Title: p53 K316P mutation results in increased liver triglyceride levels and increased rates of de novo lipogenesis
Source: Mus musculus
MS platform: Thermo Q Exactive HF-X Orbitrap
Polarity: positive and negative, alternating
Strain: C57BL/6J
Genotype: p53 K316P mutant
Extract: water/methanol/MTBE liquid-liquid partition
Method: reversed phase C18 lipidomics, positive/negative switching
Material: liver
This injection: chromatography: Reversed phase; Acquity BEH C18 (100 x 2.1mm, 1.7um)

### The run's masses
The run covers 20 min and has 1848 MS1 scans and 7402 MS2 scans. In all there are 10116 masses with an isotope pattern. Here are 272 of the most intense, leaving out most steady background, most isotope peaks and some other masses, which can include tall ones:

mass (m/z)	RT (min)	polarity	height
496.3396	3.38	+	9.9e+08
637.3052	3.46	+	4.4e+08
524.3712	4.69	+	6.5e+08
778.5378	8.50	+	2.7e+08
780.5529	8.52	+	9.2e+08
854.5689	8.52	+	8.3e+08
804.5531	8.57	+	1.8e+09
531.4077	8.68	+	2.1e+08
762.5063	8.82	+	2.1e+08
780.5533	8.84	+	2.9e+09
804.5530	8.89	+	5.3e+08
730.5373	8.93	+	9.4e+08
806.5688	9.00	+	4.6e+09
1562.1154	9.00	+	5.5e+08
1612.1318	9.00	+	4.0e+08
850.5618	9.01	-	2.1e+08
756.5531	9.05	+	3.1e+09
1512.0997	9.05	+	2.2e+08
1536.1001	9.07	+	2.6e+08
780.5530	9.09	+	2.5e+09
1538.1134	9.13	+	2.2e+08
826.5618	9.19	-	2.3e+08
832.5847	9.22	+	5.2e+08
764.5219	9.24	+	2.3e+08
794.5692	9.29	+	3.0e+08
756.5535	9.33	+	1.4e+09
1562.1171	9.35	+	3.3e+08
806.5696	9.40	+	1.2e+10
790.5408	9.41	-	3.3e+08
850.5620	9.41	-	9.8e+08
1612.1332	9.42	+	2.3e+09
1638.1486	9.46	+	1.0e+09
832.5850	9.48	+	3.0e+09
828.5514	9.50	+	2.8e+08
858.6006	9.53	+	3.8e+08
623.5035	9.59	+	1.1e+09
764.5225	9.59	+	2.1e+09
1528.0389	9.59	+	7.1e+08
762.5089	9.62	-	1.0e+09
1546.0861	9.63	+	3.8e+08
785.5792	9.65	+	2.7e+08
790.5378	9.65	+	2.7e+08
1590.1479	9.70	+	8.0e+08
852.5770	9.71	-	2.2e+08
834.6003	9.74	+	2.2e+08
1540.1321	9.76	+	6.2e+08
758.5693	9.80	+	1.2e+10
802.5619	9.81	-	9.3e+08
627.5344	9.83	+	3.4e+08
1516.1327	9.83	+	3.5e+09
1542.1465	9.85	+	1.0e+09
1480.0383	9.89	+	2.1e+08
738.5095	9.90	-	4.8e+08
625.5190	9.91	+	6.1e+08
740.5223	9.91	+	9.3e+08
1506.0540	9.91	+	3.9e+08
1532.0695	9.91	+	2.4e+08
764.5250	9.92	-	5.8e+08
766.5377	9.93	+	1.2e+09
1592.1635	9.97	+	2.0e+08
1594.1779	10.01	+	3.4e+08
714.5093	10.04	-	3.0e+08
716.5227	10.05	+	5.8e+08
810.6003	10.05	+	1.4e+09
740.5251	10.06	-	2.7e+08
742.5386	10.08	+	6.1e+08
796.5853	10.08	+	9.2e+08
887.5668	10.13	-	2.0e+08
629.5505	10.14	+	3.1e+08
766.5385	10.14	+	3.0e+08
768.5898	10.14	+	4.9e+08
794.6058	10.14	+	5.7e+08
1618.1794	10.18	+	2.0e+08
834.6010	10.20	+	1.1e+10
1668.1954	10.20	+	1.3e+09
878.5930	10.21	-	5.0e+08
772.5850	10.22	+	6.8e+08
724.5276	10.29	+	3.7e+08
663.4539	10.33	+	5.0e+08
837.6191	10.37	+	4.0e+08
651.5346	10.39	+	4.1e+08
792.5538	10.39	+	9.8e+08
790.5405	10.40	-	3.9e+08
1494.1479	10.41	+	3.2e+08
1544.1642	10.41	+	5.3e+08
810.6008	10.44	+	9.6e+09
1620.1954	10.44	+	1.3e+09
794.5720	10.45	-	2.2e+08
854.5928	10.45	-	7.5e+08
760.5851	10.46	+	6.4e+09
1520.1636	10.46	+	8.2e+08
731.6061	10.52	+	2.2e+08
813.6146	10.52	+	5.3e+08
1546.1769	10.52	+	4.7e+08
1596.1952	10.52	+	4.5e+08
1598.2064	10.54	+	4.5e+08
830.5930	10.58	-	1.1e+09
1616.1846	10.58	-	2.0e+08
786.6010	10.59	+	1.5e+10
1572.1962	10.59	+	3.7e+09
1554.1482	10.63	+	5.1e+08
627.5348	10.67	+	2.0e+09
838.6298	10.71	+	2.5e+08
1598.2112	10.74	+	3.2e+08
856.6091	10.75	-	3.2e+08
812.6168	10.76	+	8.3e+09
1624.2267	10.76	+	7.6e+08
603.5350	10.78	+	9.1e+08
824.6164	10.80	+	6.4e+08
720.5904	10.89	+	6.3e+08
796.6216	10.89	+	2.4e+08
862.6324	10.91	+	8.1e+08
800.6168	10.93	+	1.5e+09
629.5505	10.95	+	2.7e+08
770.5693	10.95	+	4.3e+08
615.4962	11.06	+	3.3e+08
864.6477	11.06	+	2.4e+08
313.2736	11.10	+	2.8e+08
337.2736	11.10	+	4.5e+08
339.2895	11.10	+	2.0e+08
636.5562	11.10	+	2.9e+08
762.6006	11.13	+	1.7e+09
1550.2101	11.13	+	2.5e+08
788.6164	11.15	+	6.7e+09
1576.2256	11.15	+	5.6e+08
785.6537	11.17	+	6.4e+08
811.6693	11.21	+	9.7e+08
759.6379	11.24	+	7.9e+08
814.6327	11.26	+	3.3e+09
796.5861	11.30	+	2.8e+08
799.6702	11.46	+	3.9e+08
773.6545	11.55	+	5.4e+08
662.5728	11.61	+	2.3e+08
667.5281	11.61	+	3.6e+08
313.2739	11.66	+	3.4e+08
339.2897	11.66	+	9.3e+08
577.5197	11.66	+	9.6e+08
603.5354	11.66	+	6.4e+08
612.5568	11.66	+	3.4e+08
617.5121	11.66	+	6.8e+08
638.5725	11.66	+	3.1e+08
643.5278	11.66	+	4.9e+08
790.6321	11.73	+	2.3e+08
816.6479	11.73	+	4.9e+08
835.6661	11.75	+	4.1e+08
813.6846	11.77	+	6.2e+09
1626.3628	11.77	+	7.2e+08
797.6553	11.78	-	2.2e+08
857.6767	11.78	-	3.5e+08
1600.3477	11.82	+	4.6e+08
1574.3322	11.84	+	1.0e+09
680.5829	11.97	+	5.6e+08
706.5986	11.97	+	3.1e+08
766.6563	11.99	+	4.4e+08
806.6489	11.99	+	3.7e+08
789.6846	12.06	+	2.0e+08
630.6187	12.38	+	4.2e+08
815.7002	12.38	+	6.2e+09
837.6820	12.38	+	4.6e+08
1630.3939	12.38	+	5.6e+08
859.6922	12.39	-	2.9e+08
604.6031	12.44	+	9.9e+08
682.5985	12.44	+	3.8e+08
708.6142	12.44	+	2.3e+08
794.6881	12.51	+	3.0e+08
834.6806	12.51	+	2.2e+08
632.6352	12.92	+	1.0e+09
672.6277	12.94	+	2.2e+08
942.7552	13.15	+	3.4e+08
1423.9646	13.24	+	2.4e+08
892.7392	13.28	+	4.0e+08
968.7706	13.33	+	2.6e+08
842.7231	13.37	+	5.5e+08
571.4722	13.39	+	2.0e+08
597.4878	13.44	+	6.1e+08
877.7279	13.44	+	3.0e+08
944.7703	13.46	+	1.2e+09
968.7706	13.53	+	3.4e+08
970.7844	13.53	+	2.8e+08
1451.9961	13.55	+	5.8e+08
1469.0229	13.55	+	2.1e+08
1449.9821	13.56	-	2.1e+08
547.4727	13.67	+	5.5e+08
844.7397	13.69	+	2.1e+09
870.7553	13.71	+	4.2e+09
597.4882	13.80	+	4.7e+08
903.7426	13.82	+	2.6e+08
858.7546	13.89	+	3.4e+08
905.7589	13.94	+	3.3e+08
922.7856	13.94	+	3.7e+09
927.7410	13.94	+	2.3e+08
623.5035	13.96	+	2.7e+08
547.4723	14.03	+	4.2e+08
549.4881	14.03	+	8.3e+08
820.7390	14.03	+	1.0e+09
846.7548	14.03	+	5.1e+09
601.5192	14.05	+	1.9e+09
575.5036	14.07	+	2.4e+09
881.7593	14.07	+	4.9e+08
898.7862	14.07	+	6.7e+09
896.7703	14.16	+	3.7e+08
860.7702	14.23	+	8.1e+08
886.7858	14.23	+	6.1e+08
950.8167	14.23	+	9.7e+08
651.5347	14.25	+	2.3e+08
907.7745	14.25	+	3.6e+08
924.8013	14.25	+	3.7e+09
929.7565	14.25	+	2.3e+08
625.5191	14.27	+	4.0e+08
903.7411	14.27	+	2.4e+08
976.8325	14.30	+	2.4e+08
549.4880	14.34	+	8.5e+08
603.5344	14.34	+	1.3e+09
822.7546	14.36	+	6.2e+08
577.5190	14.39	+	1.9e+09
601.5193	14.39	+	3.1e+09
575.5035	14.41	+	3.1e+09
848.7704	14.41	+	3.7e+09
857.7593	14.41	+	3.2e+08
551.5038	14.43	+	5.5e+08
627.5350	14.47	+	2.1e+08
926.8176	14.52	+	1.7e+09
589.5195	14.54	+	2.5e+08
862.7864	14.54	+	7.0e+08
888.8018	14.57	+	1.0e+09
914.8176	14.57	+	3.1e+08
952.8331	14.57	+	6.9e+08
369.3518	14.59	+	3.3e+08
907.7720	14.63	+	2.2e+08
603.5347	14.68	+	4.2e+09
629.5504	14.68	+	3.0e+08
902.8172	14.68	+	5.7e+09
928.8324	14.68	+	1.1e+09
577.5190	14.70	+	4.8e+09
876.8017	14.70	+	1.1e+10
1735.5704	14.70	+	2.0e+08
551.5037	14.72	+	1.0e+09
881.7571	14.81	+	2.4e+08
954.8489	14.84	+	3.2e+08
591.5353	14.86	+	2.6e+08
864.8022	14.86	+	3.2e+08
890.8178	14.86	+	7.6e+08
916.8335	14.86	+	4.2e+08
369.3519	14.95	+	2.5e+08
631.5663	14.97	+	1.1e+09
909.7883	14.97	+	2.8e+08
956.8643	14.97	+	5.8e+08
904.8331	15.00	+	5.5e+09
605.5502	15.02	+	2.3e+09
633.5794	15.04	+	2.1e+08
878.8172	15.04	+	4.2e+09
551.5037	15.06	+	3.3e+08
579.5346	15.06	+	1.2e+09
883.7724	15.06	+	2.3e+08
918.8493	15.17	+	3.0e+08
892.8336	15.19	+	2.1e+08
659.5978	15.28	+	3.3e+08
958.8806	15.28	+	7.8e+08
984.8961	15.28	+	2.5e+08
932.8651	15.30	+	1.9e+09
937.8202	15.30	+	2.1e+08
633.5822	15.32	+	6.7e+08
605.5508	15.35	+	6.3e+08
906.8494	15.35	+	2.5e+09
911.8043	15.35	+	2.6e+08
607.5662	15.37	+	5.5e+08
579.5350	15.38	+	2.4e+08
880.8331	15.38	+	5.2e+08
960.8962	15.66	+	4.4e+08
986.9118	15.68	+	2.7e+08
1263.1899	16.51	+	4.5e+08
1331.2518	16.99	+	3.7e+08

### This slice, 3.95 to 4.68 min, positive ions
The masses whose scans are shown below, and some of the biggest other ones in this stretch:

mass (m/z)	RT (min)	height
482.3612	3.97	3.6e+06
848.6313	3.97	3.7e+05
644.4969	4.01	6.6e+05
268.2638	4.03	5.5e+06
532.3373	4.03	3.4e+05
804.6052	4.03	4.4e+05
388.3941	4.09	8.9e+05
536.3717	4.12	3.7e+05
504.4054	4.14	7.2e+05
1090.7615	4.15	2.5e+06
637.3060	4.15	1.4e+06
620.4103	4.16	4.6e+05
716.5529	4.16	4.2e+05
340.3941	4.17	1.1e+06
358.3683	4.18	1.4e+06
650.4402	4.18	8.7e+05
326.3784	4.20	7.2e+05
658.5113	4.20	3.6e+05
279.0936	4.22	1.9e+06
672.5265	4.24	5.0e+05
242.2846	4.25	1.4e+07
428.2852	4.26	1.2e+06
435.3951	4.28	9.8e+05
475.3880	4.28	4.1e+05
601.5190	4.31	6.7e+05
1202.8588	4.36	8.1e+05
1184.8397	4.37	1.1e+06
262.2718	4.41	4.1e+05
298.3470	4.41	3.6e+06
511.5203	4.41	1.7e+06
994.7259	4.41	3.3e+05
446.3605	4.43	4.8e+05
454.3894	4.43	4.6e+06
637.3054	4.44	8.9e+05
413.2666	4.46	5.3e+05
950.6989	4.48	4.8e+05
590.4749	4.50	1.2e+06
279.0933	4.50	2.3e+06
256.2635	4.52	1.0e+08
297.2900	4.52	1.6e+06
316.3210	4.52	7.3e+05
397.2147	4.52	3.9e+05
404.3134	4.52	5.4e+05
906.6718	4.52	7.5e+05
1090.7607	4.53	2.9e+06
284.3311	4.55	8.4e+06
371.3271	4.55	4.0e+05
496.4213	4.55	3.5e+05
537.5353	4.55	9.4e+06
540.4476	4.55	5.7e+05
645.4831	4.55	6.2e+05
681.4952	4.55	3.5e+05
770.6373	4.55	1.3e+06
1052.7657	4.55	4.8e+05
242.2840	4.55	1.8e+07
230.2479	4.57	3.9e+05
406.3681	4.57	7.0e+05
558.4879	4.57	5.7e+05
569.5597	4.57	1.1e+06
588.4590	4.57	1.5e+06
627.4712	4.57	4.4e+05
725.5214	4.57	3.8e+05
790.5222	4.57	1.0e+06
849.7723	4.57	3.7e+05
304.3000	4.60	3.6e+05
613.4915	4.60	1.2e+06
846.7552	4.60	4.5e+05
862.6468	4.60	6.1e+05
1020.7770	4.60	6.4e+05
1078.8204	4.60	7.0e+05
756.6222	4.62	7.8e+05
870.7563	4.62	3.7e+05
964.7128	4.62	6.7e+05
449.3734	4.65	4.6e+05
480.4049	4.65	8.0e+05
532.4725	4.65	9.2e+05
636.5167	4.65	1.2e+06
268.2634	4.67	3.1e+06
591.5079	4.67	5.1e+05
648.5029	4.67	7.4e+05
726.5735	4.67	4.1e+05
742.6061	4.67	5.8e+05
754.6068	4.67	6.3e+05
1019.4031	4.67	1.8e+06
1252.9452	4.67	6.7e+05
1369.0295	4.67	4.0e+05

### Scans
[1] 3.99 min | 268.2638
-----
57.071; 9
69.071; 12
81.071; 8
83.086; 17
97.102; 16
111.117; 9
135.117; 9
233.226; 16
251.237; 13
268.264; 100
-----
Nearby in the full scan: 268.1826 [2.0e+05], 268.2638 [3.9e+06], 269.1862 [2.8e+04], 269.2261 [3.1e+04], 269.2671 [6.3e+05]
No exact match. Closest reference: FA 18:1 amide ([M+H]+ 282.2791), shifted by -14.0157 (-CH2). Ion C17H34NO+, neutral C17H33NO. Reads as one CH2 fewer (demethylated form or lower homolog).

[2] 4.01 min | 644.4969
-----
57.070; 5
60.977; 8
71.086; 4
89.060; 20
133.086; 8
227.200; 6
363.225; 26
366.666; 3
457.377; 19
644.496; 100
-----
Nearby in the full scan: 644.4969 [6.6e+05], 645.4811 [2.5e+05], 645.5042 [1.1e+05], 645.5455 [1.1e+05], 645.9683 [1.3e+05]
Low-mass fragments fit 89.060 C4H9O2+, 71.086 C5H11+, 57.070 C4H9+. No confident formula. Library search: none.

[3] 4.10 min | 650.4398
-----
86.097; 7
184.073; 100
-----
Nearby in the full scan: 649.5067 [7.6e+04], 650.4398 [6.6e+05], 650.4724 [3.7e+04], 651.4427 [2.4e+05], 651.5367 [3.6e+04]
Tentatively the lipid PC 25:1;O (C33H65NO9P, [M]+). Confidence 0.68.

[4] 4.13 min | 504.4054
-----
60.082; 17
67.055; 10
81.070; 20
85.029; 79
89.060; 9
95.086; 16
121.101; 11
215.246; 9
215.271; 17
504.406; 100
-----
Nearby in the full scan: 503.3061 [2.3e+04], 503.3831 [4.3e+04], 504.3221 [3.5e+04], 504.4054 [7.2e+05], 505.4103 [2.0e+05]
Ion formula C31H54NO4+; adduct and structure open. Confidence 1.00.

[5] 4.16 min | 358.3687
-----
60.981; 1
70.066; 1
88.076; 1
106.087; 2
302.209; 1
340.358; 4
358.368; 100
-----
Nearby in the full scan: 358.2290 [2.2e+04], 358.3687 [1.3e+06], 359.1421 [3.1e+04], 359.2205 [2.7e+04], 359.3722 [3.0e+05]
Ion formula C22H48NO2+; adduct and structure open. Confidence 1.00.

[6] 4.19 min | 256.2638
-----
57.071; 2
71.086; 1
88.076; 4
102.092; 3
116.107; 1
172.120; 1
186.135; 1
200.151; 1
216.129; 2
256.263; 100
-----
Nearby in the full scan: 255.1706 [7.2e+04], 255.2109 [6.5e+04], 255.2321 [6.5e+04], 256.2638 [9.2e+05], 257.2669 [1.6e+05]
[M+H]+ of C16H33NO; probably Palmitamide, CCCCCCCCCCCCCCCC(N)=O or a near isomer. Confidence 0.82. Likely class: Fatty Acyls.

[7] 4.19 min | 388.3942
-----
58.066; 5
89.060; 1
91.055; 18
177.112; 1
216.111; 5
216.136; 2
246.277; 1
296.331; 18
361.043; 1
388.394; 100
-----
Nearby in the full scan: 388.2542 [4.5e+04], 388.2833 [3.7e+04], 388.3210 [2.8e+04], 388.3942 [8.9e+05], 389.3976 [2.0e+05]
Low-mass fragments fit 91.055 C7H7+, 89.060 C4H9O2+, 58.066 C3H8N+. No confident formula. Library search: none.

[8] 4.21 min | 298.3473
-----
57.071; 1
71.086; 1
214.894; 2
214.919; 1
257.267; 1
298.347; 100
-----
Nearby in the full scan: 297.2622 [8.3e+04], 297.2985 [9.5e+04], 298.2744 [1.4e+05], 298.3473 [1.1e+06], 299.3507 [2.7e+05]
Ion formula probably C20H44N+.

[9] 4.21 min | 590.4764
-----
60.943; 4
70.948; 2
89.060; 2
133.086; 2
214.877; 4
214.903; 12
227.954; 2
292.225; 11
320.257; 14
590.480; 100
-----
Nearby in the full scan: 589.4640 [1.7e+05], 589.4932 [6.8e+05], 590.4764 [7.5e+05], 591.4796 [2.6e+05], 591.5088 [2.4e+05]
Low-mass fragments fit 133.086 C6H13O3+, 89.060 C4H9O2+. No confident formula. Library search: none.

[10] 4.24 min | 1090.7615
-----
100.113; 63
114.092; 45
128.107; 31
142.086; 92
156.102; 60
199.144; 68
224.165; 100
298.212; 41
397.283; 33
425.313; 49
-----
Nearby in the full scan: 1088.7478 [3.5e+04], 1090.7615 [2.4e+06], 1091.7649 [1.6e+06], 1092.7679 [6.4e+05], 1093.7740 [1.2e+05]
Likely formula C55H99N11O11 ([M+H]+, ion C55H100N11O11+). Confidence 0.78.
Ranked candidates for C55H99N11O11 [M+H]+: CCC1NC(=O)CN(C)C(=O)C(C(C)C)N(C)C(=O)C(CC(C)C)N(C)C(=O)C(CC(C)C)N(C)C(=O)C(C)NC(=O)C(C)NC(=O)C(CC(C)C)N(C)C(=O)C(C(C)C)NC(=O)C(CC(C)C)N(C)C(=O)CN(C)C1=O, p=0.17; not listed, p=0.83

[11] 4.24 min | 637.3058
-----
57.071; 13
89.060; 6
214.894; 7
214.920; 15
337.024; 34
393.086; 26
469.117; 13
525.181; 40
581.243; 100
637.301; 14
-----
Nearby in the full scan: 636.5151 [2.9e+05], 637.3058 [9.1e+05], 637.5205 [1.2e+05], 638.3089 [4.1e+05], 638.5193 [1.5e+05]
Tentatively CC(C)(C)c1ccc(OP2(=O)OCC3(CO2)COP(=O)(Oc2ccc(C(C)(C)C)cc2C(C)(C)C)OC3)c(C(C)(C)C)c1 (C33H50O8P2, [M+H]+). Confidence 0.64.
Ranked candidates for C33H50O8P2 [M+H]+: CC(C)(C)c1ccc(OP2(=O)OCC3(CO2)COP(=O)(Oc2ccc(C(C)(C)C)cc2C(C)(C)C)OC3)c(C(C)(C)C)c1, p=0.64; not listed, p=0.36

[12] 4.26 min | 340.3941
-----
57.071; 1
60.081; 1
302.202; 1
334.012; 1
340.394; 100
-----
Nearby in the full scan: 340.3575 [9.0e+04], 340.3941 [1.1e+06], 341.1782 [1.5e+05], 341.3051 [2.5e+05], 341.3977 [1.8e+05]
Ion formula probably C23H50N+. Confidence 0.53.

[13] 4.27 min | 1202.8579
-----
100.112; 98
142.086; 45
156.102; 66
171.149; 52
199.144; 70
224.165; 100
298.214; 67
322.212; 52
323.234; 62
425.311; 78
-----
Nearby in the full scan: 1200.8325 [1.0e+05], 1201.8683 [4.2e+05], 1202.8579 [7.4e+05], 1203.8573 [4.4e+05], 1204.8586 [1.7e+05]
Low-mass fragments fit 100.112 C6H14N+. No confident formula. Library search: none.

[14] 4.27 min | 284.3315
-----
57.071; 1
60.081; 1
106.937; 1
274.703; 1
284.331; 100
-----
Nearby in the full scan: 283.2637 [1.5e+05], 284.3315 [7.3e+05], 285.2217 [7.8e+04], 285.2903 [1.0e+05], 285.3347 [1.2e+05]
Ion formula C19H42N+; adduct and structure open. Confidence 1.00. Likely class: Organonitrogen compounds.

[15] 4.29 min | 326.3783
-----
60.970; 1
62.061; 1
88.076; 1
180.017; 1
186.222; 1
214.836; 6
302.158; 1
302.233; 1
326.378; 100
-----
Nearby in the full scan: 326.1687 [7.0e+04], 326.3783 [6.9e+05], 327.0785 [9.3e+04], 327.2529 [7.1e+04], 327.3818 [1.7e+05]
Ion formula probably C22H48N+.

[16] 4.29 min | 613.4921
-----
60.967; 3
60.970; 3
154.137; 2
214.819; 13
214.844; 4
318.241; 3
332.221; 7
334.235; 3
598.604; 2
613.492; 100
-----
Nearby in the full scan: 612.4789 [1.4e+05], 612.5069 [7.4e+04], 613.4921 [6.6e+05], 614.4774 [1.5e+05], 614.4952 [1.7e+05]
Ion formula probably C36H66N2NaO4+. This ion alone may not settle the call.

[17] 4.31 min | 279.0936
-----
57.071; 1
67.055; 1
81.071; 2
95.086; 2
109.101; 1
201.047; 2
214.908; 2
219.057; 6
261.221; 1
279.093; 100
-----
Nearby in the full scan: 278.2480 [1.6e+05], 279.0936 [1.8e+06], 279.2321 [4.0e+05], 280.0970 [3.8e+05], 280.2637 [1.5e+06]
Precursor loses C6H6 to 201.047. Ion formula C18H16OP+; adduct and structure open.

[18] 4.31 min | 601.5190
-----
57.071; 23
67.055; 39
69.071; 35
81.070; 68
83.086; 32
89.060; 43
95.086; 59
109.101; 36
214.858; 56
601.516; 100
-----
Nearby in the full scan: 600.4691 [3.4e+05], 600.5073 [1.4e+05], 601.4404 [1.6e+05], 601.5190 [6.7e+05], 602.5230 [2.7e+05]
Low-mass fragments fit 109.101 C8H13+, 95.086 C7H11+, 89.060 C4H9O2+, 81.070 C6H9+, 67.055 C5H7+. No confident formula. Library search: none.

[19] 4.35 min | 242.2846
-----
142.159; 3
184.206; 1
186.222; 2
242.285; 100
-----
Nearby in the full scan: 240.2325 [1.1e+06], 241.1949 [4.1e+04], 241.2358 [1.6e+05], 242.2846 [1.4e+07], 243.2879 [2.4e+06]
Precursor loses C4H8 to 186.222. [M]+ of C16H36N; probably Tetrabutylammonium, CCCC[N+](CCCC)(CCCC)CCCC or a near isomer. Confidence 0.88. Likely class: Organonitrogen compounds.
Ranked candidates for C16H36N [M]+: Tetrabutylammonium, CCCC[N+](CCCC)(CCCC)CCCC, p=0.48; not listed, p=0.52

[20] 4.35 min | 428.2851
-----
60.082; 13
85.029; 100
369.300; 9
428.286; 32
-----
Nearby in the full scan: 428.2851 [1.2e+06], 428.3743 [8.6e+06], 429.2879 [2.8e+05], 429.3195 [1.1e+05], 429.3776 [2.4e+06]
Low-mass fragments fit 85.029 C4H5O2+, 60.082 C3H10N+. Tentative formulas, best first: C19H42NO9+, score 0.74. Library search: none. The spectrum may be mixed.

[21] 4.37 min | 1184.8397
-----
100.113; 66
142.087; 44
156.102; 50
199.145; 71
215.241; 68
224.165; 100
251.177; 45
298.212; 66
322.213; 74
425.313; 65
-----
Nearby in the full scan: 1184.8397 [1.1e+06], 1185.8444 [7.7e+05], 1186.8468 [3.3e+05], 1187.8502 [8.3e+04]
[M+H]+ of C62H109N11O11; a weak lead is CC=CCC(C)C=C1C(=O)NC(CC)C(=O)N(C)CC(=O)N(C)C(CC(C)C)C(=O)NC(C(C)C)C(=O)N(C)C(CC(C)C)C(=O)NC(C)C(=O)NC(C)C(=O)N(C)C(CC(C)C)C(=O)N(C)C(CC(C)C)C(=O)N(C)C(C(C)C)C(=O)N1C or something close to it. Confidence 0.52.
Ranked candidates: CC=CCC(C)C=C1C(=O)NC(CC)C(=O)N(C)CC(=O)N(C)C(CC(C)C)C(=O)NC(C(C)C)C(=O)N(C)C(CC(C)C)C(=O)NC(C)C(=O)NC(C)C(=O)N(C)C(CC(C)C)C(=O)N(C)C(CC(C)C)C(=O)N(C)C(C(C)C)C(=O)N1C as [M+H]+, p=0.21; CC=CCC(C)C1CC(C)C2C(=O)N(C)C1C(=O)NC(CC)C(=O)N(C)CC(=O)N(C)C(CC(C)C)C(=O)NC(C(C)C)C(=O)N(C)C(CC(C)C)C(=O)NC(C)C(=O)NC(C)C(=O)N(C)C(CC(C)C)C(=O)N(C)C(CC(C)C)C(=O)N2C as [M+H]+, p=0.05; Isocyclosporin A, CC=CCC(C)C1OC(=O)C(C(C)C)N(C)C(=O)C(CC(C)C)N(C)C(=O)C(CC(C)C)N(C)C(=O)C(C)NC(=O)C(C)NC(=O)C(CC(C)C)N(C)C(=O)C(C(C)C)NC(=O)C(CC(C)C)N(C)C(=O)CN(C)C(=O)C(CC)NC(=O)C1NC as [M+H-H2O]+, p=0.03; not listed, p=0.71

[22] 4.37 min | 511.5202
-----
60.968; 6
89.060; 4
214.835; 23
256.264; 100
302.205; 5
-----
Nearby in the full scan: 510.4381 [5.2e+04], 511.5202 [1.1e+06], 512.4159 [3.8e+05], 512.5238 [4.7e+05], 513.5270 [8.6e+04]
Ion formula C32H67N2O2+; adduct and structure open. This scan alone may not settle the call. Confidence 0.97.

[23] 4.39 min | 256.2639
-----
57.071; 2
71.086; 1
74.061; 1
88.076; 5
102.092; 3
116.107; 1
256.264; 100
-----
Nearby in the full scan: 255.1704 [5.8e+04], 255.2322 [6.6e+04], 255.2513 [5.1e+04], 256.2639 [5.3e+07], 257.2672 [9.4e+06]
C16H33NO, seen as [M+H]+. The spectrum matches Palmitamide, CCCCCCCCCCCCCCCC(N)=O (MSI level 2). In shorthand, FA 16:0 amide. Branching and double-bond position are not determined by this spectrum. (Fatty Acyls)

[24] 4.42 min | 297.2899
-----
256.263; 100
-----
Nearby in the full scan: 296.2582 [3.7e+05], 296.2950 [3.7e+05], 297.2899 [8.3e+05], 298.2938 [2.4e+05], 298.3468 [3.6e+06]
Ion formula probably C18H37N2O+.

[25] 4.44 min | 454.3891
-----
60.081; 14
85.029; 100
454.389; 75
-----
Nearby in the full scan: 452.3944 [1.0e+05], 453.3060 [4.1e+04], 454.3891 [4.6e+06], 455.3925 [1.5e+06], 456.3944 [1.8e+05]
[M+H]+ of CAR 20:1, C27H51NO4 (rule-based lipid annotation).

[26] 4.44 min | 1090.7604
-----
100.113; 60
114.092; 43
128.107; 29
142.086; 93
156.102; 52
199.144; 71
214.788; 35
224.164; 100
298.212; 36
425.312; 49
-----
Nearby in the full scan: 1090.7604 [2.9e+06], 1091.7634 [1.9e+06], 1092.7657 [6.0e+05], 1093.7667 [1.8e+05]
Likely formula C55H99N11O11 ([M+H]+, ion C55H100N11O11+). Confidence 0.78.
Ranked candidates for C55H99N11O11 [M+H]+: CCC1NC(=O)CN(C)C(=O)C(C(C)C)N(C)C(=O)C(CC(C)C)N(C)C(=O)C(CC(C)C)N(C)C(=O)C(C)NC(=O)C(C)NC(=O)C(CC(C)C)N(C)C(=O)C(C(C)C)NC(=O)C(CC(C)C)N(C)C(=O)CN(C)C1=O, p=0.17; not listed, p=0.83

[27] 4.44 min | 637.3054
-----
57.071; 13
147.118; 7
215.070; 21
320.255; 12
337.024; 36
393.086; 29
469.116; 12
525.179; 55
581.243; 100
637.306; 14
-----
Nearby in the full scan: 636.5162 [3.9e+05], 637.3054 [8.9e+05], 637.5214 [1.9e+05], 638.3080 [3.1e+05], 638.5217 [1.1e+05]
Tentatively CC(C)(C)c1ccc(OP2(=O)OCC3(CO2)COP(=O)(Oc2ccc(C(C)(C)C)cc2C(C)(C)C)OC3)c(C(C)(C)C)c1 (C33H50O8P2, [M+H]+). Confidence 0.63.
Ranked candidates for C33H50O8P2 [M+H]+: CC(C)(C)c1ccc(OP2(=O)OCC3(CO2)COP(=O)(Oc2ccc(C(C)(C)C)cc2C(C)(C)C)OC3)c(C(C)(C)C)c1, p=0.63; not listed, p=0.37

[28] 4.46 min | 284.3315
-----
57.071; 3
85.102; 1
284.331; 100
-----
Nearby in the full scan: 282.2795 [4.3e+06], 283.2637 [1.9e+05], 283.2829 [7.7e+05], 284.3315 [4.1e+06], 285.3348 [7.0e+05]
Ion formula C19H42N+; adduct and structure open. This scan alone may not settle the call. Confidence 0.92.

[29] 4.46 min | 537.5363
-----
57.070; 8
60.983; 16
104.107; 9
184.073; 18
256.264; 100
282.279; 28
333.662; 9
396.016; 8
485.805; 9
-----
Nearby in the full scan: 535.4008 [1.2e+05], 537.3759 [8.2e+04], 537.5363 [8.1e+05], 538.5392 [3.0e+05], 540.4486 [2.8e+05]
Ion formula probably C34H69N2O2+. Confidence 0.71.
Ranked candidates for C34H68N2O2 [M+H]+: N-[2-(hexadecanoylamino)ethyl]hexadecanamide, CCCCCCCCCCCCCCCC(=O)NCCNC(=O)CCCCCCCCCCCCCCC, p=0.32; 18-(hexadecanoylamino)octadecanamide, CCCCCCCCCCCCCCCC(=O)NCCCCCCCCCCCCCCCCCC(N)=O, p=0.04; not listed, p=0.64

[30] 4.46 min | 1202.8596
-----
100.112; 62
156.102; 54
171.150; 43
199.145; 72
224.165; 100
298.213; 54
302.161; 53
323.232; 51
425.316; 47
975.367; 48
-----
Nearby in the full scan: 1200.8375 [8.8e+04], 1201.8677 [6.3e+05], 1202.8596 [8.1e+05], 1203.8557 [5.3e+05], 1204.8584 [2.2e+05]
Low-mass fragments fit 171.150 C9H19N2O+, 100.112 C6H14N+. No confident formula. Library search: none.

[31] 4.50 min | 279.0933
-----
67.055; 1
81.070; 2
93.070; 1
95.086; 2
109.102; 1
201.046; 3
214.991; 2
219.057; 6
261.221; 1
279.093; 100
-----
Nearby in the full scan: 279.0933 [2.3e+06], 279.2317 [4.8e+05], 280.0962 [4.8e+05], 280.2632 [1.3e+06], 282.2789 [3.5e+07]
Precursor loses C6H6 to 201.046. Ion formula C18H16OP+; adduct and structure open.

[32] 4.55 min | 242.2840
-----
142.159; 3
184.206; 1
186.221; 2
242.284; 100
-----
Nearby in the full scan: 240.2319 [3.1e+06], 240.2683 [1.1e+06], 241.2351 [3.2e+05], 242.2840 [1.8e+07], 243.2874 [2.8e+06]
Precursor loses C4H8 to 186.221. [M]+ of C16H36N; probably Tetrabutylammonium, CCCC[N+](CCCC)(CCCC)CCCC or a near isomer. Confidence 0.88. Likely class: Organonitrogen compounds.
Ranked candidates for C16H36N [M]+: Tetrabutylammonium, CCCC[N+](CCCC)(CCCC)CCCC, p=0.48; not listed, p=0.52

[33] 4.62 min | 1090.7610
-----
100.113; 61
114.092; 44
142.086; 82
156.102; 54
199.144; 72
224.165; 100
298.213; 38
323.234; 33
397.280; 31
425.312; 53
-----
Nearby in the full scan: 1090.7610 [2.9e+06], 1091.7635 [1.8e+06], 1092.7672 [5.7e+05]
Likely formula C55H99N11O11 ([M+H]+, ion C55H100N11O11+). Confidence 0.78.
Ranked candidates for C55H99N11O11 [M+H]+: CCC1NC(=O)CN(C)C(=O)C(C(C)C)N(C)C(=O)C(CC(C)C)N(C)C(=O)C(CC(C)C)N(C)C(=O)C(C)NC(=O)C(C)NC(=O)C(CC(C)C)N(C)C(=O)C(C(C)C)NC(=O)C(CC(C)C)N(C)C(=O)CN(C)C1=O, p=0.17; not listed, p=0.83

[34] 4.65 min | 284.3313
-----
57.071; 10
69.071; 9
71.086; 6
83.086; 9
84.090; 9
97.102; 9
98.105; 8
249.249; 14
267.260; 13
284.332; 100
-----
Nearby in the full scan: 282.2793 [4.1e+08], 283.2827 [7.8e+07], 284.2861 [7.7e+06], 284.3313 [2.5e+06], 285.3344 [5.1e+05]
Ion formula C19H42N+; adduct and structure open. This scan alone may not settle the call. The spectrum may be mixed.

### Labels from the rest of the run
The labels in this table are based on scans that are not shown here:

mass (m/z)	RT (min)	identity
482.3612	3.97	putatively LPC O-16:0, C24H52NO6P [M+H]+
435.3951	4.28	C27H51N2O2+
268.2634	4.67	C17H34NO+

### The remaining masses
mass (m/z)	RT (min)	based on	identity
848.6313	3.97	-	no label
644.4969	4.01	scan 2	no label
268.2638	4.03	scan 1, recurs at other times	probably C17H33NO [M+H]+ (perhaps background, or a peak's tail)
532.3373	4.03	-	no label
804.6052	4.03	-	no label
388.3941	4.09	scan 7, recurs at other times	no label (perhaps background, or a peak's tail)
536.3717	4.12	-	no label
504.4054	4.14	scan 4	C31H54NO4+
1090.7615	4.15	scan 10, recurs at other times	probably C55H99N11O11 [M+H]+ (perhaps background, or a peak's tail)
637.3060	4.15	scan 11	tentatively CC(C)(C)c1ccc(OP2(=O)OCC3(CO2)COP(=O)(Oc2ccc(C(C)(C)C)cc2C(C)(C)C)OC3)c(C(C)(C)C)c1, C33H50O8P2 [M+H]+, usually a lab contaminant
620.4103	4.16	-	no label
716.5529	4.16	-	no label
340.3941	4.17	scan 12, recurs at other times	tentatively C23H50N+ (perhaps background, or a peak's tail)
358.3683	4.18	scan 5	C22H48NO2+
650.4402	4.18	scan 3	tentatively PC 25:1;O, C33H65NO9P [M]+
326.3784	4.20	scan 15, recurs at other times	tentatively C22H48N+ (perhaps background, or a peak's tail)
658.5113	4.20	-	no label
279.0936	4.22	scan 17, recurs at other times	probably C18H16OP+ (perhaps background, or a peak's tail)
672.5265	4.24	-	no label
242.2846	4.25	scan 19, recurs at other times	likely Tetrabutylammonium or an isomer, C16H36N [M]+, usually a lab contaminant (perhaps background, or a peak's tail)
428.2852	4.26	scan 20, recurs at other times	no label (perhaps background, or a peak's tail)
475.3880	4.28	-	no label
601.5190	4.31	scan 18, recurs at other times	no label (perhaps background, or a peak's tail)
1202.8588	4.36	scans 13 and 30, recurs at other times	no label (perhaps background, or a peak's tail)
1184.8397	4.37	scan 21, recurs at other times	tentatively CC=CCC(C)C=C1C(=O)NC(CC)C(=O)N(C)CC(=O)N(C)C(CC(C)C)C(=O)NC(C(C)C)C(=O)N(C)C(CC(C)C)C(=O)NC(C)C(=O)NC(C)C(=O)N(C)C(CC(C)C)C(=O)N(C)C(CC(C)C)C(=O)N(C)C(C(C)C)C(=O)N1C or an isomer, C62H109N11O11 [M+H]+ (perhaps background, or a peak's tail)
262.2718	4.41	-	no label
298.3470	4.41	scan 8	tentatively C20H44N+
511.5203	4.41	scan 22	probably C32H67N2O2+
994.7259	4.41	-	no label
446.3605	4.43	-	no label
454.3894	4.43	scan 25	CAR 20:1, C27H51NO4 [M+H]+
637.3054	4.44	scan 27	tentatively CC(C)(C)c1ccc(OP2(=O)OCC3(CO2)COP(=O)(Oc2ccc(C(C)(C)C)cc2C(C)(C)C)OC3)c(C(C)(C)C)c1, C33H50O8P2 [M+H]+, usually a lab contaminant
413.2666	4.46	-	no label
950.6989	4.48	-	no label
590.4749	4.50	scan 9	no label
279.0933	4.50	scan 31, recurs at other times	probably C18H16OP+ (perhaps background, or a peak's tail)
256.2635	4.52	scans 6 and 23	likely Palmitamide or an isomer, C16H33NO [M+H]+, usually a lab contaminant
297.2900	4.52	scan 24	tentatively C18H37N2O+
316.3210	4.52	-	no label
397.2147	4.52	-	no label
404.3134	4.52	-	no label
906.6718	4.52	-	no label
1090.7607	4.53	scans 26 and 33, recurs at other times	probably C55H99N11O11 [M+H]+ (perhaps background, or a peak's tail)
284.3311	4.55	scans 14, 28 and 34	C19H42N+
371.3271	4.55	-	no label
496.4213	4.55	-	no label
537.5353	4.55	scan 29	tentatively C34H69N2O2+
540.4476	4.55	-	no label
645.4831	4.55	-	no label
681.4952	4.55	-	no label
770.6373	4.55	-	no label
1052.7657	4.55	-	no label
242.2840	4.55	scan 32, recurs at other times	likely Tetrabutylammonium or an isomer, C16H36N [M]+, usually a lab contaminant (perhaps background, or a peak's tail)
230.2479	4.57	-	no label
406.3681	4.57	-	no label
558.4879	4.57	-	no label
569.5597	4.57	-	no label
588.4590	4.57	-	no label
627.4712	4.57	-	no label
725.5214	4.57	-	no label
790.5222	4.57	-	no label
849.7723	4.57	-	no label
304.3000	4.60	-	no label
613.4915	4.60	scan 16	tentatively C36H66N2NaO4+
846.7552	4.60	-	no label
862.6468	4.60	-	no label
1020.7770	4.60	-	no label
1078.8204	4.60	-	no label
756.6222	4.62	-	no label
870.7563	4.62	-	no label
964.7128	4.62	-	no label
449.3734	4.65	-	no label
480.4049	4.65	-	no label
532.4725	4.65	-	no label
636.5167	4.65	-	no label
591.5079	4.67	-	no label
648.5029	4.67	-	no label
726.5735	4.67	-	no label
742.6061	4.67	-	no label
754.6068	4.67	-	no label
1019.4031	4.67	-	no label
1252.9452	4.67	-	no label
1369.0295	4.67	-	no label